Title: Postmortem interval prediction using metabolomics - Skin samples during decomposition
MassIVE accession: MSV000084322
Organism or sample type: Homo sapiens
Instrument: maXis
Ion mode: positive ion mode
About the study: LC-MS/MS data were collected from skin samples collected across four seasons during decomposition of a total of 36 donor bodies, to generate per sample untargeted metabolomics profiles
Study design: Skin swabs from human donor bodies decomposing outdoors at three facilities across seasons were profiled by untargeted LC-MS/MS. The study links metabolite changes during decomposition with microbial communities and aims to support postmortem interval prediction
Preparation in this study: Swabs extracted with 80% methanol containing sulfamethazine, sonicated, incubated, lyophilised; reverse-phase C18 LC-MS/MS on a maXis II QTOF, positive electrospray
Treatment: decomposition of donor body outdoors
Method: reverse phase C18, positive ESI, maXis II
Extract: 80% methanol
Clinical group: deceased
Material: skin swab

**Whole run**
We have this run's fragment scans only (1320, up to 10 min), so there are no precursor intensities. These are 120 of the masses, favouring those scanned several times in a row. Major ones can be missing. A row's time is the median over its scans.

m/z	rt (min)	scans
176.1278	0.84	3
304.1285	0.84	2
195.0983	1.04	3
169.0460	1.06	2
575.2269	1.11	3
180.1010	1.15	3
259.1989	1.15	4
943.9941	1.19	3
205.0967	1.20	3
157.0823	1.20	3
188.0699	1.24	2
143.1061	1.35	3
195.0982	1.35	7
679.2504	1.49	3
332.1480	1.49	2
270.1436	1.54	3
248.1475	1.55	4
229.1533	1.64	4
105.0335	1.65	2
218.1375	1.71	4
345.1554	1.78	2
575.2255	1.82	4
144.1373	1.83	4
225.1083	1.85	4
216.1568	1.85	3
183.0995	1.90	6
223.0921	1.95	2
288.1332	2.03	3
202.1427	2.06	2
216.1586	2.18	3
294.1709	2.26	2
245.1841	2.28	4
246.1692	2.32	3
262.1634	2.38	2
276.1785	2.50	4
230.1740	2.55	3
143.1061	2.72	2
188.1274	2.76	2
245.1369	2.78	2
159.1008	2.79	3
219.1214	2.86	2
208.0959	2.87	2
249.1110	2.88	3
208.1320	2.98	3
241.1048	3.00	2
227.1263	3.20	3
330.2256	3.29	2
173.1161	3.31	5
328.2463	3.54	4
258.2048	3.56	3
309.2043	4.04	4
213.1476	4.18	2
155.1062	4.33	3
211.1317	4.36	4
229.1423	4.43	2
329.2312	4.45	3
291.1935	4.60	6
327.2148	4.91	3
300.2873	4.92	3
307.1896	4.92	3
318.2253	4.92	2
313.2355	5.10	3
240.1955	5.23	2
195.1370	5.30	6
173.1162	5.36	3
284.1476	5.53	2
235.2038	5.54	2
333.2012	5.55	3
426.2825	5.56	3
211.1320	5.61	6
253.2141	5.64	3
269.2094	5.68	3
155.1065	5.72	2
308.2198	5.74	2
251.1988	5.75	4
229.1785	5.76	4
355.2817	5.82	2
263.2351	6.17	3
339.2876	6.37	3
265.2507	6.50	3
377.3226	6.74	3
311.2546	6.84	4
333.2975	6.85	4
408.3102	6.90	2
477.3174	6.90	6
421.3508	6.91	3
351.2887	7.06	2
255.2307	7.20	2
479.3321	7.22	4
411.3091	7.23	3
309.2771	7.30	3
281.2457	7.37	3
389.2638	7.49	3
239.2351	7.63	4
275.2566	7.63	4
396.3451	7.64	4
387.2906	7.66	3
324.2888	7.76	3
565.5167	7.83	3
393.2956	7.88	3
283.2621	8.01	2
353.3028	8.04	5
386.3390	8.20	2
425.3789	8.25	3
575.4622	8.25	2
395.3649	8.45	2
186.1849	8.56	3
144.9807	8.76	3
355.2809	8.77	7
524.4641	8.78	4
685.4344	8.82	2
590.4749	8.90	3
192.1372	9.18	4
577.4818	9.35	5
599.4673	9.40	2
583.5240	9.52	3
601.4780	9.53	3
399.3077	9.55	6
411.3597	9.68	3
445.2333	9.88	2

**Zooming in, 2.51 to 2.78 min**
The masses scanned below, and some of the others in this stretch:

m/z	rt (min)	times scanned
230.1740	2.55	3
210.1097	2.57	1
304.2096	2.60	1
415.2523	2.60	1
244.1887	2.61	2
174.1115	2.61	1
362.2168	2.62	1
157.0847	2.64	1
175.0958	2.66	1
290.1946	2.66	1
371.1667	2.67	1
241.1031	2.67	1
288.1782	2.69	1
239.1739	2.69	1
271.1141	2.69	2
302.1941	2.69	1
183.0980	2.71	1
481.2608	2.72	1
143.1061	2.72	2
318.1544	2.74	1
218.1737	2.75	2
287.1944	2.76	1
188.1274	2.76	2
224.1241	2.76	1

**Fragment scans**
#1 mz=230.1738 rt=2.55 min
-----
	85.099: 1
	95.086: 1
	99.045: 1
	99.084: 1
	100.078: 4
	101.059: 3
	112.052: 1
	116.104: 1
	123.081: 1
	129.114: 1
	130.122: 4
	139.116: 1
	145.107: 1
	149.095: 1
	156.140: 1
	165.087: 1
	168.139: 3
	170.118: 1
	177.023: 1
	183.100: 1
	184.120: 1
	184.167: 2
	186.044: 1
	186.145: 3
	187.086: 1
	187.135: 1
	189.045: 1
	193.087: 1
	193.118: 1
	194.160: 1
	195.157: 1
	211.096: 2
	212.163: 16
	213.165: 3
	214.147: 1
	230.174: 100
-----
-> Likely formula C12H23NO3 ([M+H]+, ion C12H24NO3+).
Annotated peaks:
  95.086 = C7H11+
  99.045 = C5H7O2+
  101.059 = C5H9O2+
  123.081 = C8H11O+
  130.122 = C7H16NO+
  149.095 = C10H13O+
  156.140 = C9H18NO+
  168.139 = C10H18NO+
  170.118 = C9H16NO2+
  187.135 = C10H19O3+
  212.163 = C12H22NO2+
  230.174 = C12H24NO3+ (precursor)

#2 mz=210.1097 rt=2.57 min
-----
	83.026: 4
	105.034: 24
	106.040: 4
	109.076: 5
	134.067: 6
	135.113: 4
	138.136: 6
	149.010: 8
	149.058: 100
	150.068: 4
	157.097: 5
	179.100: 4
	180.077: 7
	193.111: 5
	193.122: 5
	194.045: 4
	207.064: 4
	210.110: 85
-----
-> Composition C11H16NO3+; not identified further. A better scan would help confirm this.

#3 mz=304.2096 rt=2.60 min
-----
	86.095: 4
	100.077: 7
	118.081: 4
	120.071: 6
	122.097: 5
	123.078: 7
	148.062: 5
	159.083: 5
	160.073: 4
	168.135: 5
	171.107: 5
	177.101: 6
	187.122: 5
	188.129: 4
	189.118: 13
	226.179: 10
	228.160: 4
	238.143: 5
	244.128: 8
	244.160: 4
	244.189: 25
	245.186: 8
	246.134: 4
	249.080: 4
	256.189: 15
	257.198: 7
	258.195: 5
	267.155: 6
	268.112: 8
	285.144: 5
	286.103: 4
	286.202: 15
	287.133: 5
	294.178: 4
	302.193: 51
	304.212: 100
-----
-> Precursor loses C2H4O2 to 244.189. By mass alone: 122.097 C8H12N+, 86.095 C5H12N+.

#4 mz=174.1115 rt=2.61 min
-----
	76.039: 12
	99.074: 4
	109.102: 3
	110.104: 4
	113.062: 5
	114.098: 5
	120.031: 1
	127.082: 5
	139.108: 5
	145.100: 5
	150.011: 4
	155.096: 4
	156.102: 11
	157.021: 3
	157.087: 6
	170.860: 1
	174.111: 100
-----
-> Likely formula C8H15NO3 ([M+H]+, ion C8H16NO3+).

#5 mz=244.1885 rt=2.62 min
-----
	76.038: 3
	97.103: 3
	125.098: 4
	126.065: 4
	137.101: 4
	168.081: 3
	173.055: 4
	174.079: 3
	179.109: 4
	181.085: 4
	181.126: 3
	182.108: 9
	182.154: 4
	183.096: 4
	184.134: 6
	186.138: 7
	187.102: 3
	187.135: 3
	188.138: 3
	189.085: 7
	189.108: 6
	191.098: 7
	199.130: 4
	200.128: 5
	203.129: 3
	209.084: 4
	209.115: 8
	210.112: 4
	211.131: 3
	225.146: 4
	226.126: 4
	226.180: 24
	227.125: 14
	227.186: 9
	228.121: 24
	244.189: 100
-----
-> Precursor loses H2O to 226.180, C2H7N to 199.130. By mass alone: 97.103 C7H13+, 76.038 C2H6NO2+.

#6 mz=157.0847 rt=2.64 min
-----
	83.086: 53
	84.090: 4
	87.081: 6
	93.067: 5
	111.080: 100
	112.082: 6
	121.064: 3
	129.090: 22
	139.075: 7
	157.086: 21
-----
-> Comes out with scan 4, and together they fit one molecule, C8H15NO3, as [M+H]+ there and [M+H-NH3]+ here. So this ion is probably C8H13O3+.
Annotated peaks:
  83.086 = C6H11+
  87.081 = C5H11O+
  111.080 = C7H11O+
  129.090 = C7H13O2+
  139.075 = C8H11O2+
  157.086 = C8H13O3+ (precursor)

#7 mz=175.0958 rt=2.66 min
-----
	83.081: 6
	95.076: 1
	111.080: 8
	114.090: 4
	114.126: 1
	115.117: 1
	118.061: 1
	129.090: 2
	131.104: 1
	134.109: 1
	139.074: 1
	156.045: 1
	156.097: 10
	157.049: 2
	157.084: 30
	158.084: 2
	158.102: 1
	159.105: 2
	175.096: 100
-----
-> Likely formula C8H14O4 ([M+H]+, ion C8H15O4+).
Structure candidates for C8H14O4 [M+H]+, most likely first:
  Suberic acid, O=C(O)CCCCCCC(=O)O, p=0.30
  something else, p=0.70
Annotated peaks:
  111.080 = C7H11O+
  129.090 = C7H13O2+
  139.074 = C8H11O2+
  157.084 = C8H13O3+
  175.096 = C8H15O4+ (precursor)

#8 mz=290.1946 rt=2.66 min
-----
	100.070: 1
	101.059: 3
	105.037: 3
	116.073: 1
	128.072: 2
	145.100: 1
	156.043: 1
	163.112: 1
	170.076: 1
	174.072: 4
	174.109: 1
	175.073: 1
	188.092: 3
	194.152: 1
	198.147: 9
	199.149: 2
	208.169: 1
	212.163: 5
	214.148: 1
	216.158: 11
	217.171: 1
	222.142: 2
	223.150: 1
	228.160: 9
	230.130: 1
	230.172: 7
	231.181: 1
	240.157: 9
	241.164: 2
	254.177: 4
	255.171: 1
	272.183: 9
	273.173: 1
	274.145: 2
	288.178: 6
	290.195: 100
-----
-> Tentative composition C14H28NO5+.
Annotated peaks:
  101.059 = C5H9O2+
  128.072 = C6H10NO2+
  145.100 = C11H13+
  163.112 = C11H15O+
  188.092 = C8H14NO4+
  194.152 = C12H20NO+
  198.147 = C11H20NO2+
  208.169 = C13H22NO+
  212.163 = C12H22NO2+
  216.158 = C11H22NO3+
  228.160 = C12H22NO3+
  240.157 = C13H22NO3+
  254.177 = C14H24NO3+
  272.183 = C14H26NO4+
  290.195 = C14H28NO5+ (precursor)

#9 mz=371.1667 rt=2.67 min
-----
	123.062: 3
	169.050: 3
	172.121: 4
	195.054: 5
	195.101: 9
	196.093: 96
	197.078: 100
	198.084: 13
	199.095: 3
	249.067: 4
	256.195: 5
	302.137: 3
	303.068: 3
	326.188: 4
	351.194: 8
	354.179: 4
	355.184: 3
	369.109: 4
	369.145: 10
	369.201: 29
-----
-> Comes out with scan 7, and together they fit one molecule, C8H14O4, as [M+H]+ there and [2M+Na]+ here. The ion is then C16H28NaO8+.
Annotated peaks:
  197.078 = C8H14NaO4+

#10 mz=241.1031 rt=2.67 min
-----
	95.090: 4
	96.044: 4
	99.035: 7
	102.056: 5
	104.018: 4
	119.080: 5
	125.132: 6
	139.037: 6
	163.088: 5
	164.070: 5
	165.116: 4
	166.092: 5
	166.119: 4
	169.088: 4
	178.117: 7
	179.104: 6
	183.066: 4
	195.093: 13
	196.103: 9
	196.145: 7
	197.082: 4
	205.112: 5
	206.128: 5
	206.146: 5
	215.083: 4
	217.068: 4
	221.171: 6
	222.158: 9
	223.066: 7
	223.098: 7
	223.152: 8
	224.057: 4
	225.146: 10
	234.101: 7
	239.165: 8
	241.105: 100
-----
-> Tentative composition C10H18NaO5+. Another ion of the same compound would help confirm this.

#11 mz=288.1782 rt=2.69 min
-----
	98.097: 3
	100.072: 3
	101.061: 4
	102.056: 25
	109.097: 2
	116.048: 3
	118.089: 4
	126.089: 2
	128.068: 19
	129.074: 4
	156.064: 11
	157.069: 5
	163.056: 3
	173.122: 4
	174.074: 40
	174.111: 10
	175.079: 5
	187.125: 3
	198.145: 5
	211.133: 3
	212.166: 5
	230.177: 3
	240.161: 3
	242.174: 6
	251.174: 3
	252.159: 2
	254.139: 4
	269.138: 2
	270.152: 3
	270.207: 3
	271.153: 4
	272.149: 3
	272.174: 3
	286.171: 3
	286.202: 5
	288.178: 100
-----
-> Likely formula C14H25NO5 ([M+H]+, ion C14H26NO5+). Class: Carboxylic acids and derivatives. A better scan would help confirm this.
Annotated peaks:
  98.097 = C6H12N+
  101.061 = C5H9O2+
  102.056 = C4H8NO2+
  116.048 = C8H6N+
  174.074 = C7H12NO4+
  174.111 = C8H16NO3+
  211.133 = C12H19O3+
  212.166 = C12H22NO2+
  230.177 = C12H24NO3+
  240.161 = C13H22NO3+
  242.174 = C13H24NO3+
  252.159 = C14H22NO3+
  254.139 = C13H20NO4+
  271.153 = C14H23O5+
  272.149 = C13H22NO5+
  288.178 = C14H26NO5+ (precursor)

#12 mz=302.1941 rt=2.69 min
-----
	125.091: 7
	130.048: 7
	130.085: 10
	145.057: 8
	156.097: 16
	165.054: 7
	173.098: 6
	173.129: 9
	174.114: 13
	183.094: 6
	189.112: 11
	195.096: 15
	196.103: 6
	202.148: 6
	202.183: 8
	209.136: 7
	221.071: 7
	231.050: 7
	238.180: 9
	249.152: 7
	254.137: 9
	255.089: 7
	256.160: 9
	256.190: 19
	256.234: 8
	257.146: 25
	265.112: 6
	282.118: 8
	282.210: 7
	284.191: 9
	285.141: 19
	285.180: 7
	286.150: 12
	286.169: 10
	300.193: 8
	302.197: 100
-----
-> Tentative composition C15H28NO5+. A better scan would help confirm this.

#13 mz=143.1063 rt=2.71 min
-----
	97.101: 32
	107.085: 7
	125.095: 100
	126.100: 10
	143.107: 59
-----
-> Composition C8H15O2+; not identified further. Class: Lactones.
Annotated peaks:
  97.101 = C7H13+
  107.085 = C8H11+
  125.095 = C8H13O+
  143.107 = C8H15O2+ (precursor)

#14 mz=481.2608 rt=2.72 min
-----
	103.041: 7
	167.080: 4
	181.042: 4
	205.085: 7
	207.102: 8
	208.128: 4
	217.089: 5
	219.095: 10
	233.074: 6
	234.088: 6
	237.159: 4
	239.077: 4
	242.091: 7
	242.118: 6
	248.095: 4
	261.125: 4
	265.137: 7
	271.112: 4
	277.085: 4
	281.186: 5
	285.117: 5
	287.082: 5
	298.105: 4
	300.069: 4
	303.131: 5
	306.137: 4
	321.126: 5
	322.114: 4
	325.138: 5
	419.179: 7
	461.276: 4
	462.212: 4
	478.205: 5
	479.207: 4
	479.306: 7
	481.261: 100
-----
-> Tentative composition C20H42NaO11+. Another ion of the same compound would help confirm this.

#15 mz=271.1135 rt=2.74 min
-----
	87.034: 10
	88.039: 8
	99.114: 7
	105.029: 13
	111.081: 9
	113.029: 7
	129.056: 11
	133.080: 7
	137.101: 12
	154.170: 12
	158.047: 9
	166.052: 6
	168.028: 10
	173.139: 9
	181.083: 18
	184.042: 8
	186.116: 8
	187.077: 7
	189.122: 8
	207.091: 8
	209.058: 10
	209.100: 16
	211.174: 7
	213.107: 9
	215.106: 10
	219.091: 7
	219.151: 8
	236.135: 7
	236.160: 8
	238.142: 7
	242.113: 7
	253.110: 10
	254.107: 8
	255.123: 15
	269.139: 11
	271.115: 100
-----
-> Tentative composition C11H20NaO6+. Another ion of the same compound would help confirm this.

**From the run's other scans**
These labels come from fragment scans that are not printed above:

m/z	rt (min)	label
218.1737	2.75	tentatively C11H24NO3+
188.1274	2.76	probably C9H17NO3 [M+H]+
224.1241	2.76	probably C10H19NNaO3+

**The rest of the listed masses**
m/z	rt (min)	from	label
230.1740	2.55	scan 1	probably C12H23NO3 [M+H]+
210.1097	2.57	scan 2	probably C11H16NO3+
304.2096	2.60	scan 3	unknown
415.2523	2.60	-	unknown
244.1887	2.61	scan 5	unknown
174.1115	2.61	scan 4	probably C8H15NO3 [M+H]+
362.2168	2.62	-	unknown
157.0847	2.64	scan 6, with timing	probably [M+H-NH3]+ of the molecule that gives 174.1115 (C8H15NO3)
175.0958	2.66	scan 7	probably C8H14O4 [M+H]+
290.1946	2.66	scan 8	tentatively C14H28NO5+
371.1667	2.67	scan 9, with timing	probably [2M+Na]+ of the molecule that gives 175.0958 (C8H14O4)
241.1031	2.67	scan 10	tentatively C10H18NaO5+
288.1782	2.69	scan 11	probably C14H25NO5 [M+H]+
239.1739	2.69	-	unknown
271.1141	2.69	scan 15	tentatively C11H20NaO6+
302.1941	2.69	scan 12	tentatively C15H28NO5+
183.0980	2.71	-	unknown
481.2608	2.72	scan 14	tentatively C20H42NaO11+
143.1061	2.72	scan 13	C8H15O2+
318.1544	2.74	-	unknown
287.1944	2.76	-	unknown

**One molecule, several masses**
- At 2.61 min, 2 masses probably come from one molecule, C8H15NO3: 174.1115 [M+H]+ and 157.0847 [M+H-NH3]+.
- At 2.66 min, 2 masses probably come from one molecule, C8H14O4: 175.0958 [M+H]+ and 371.1667 [2M+Na]+.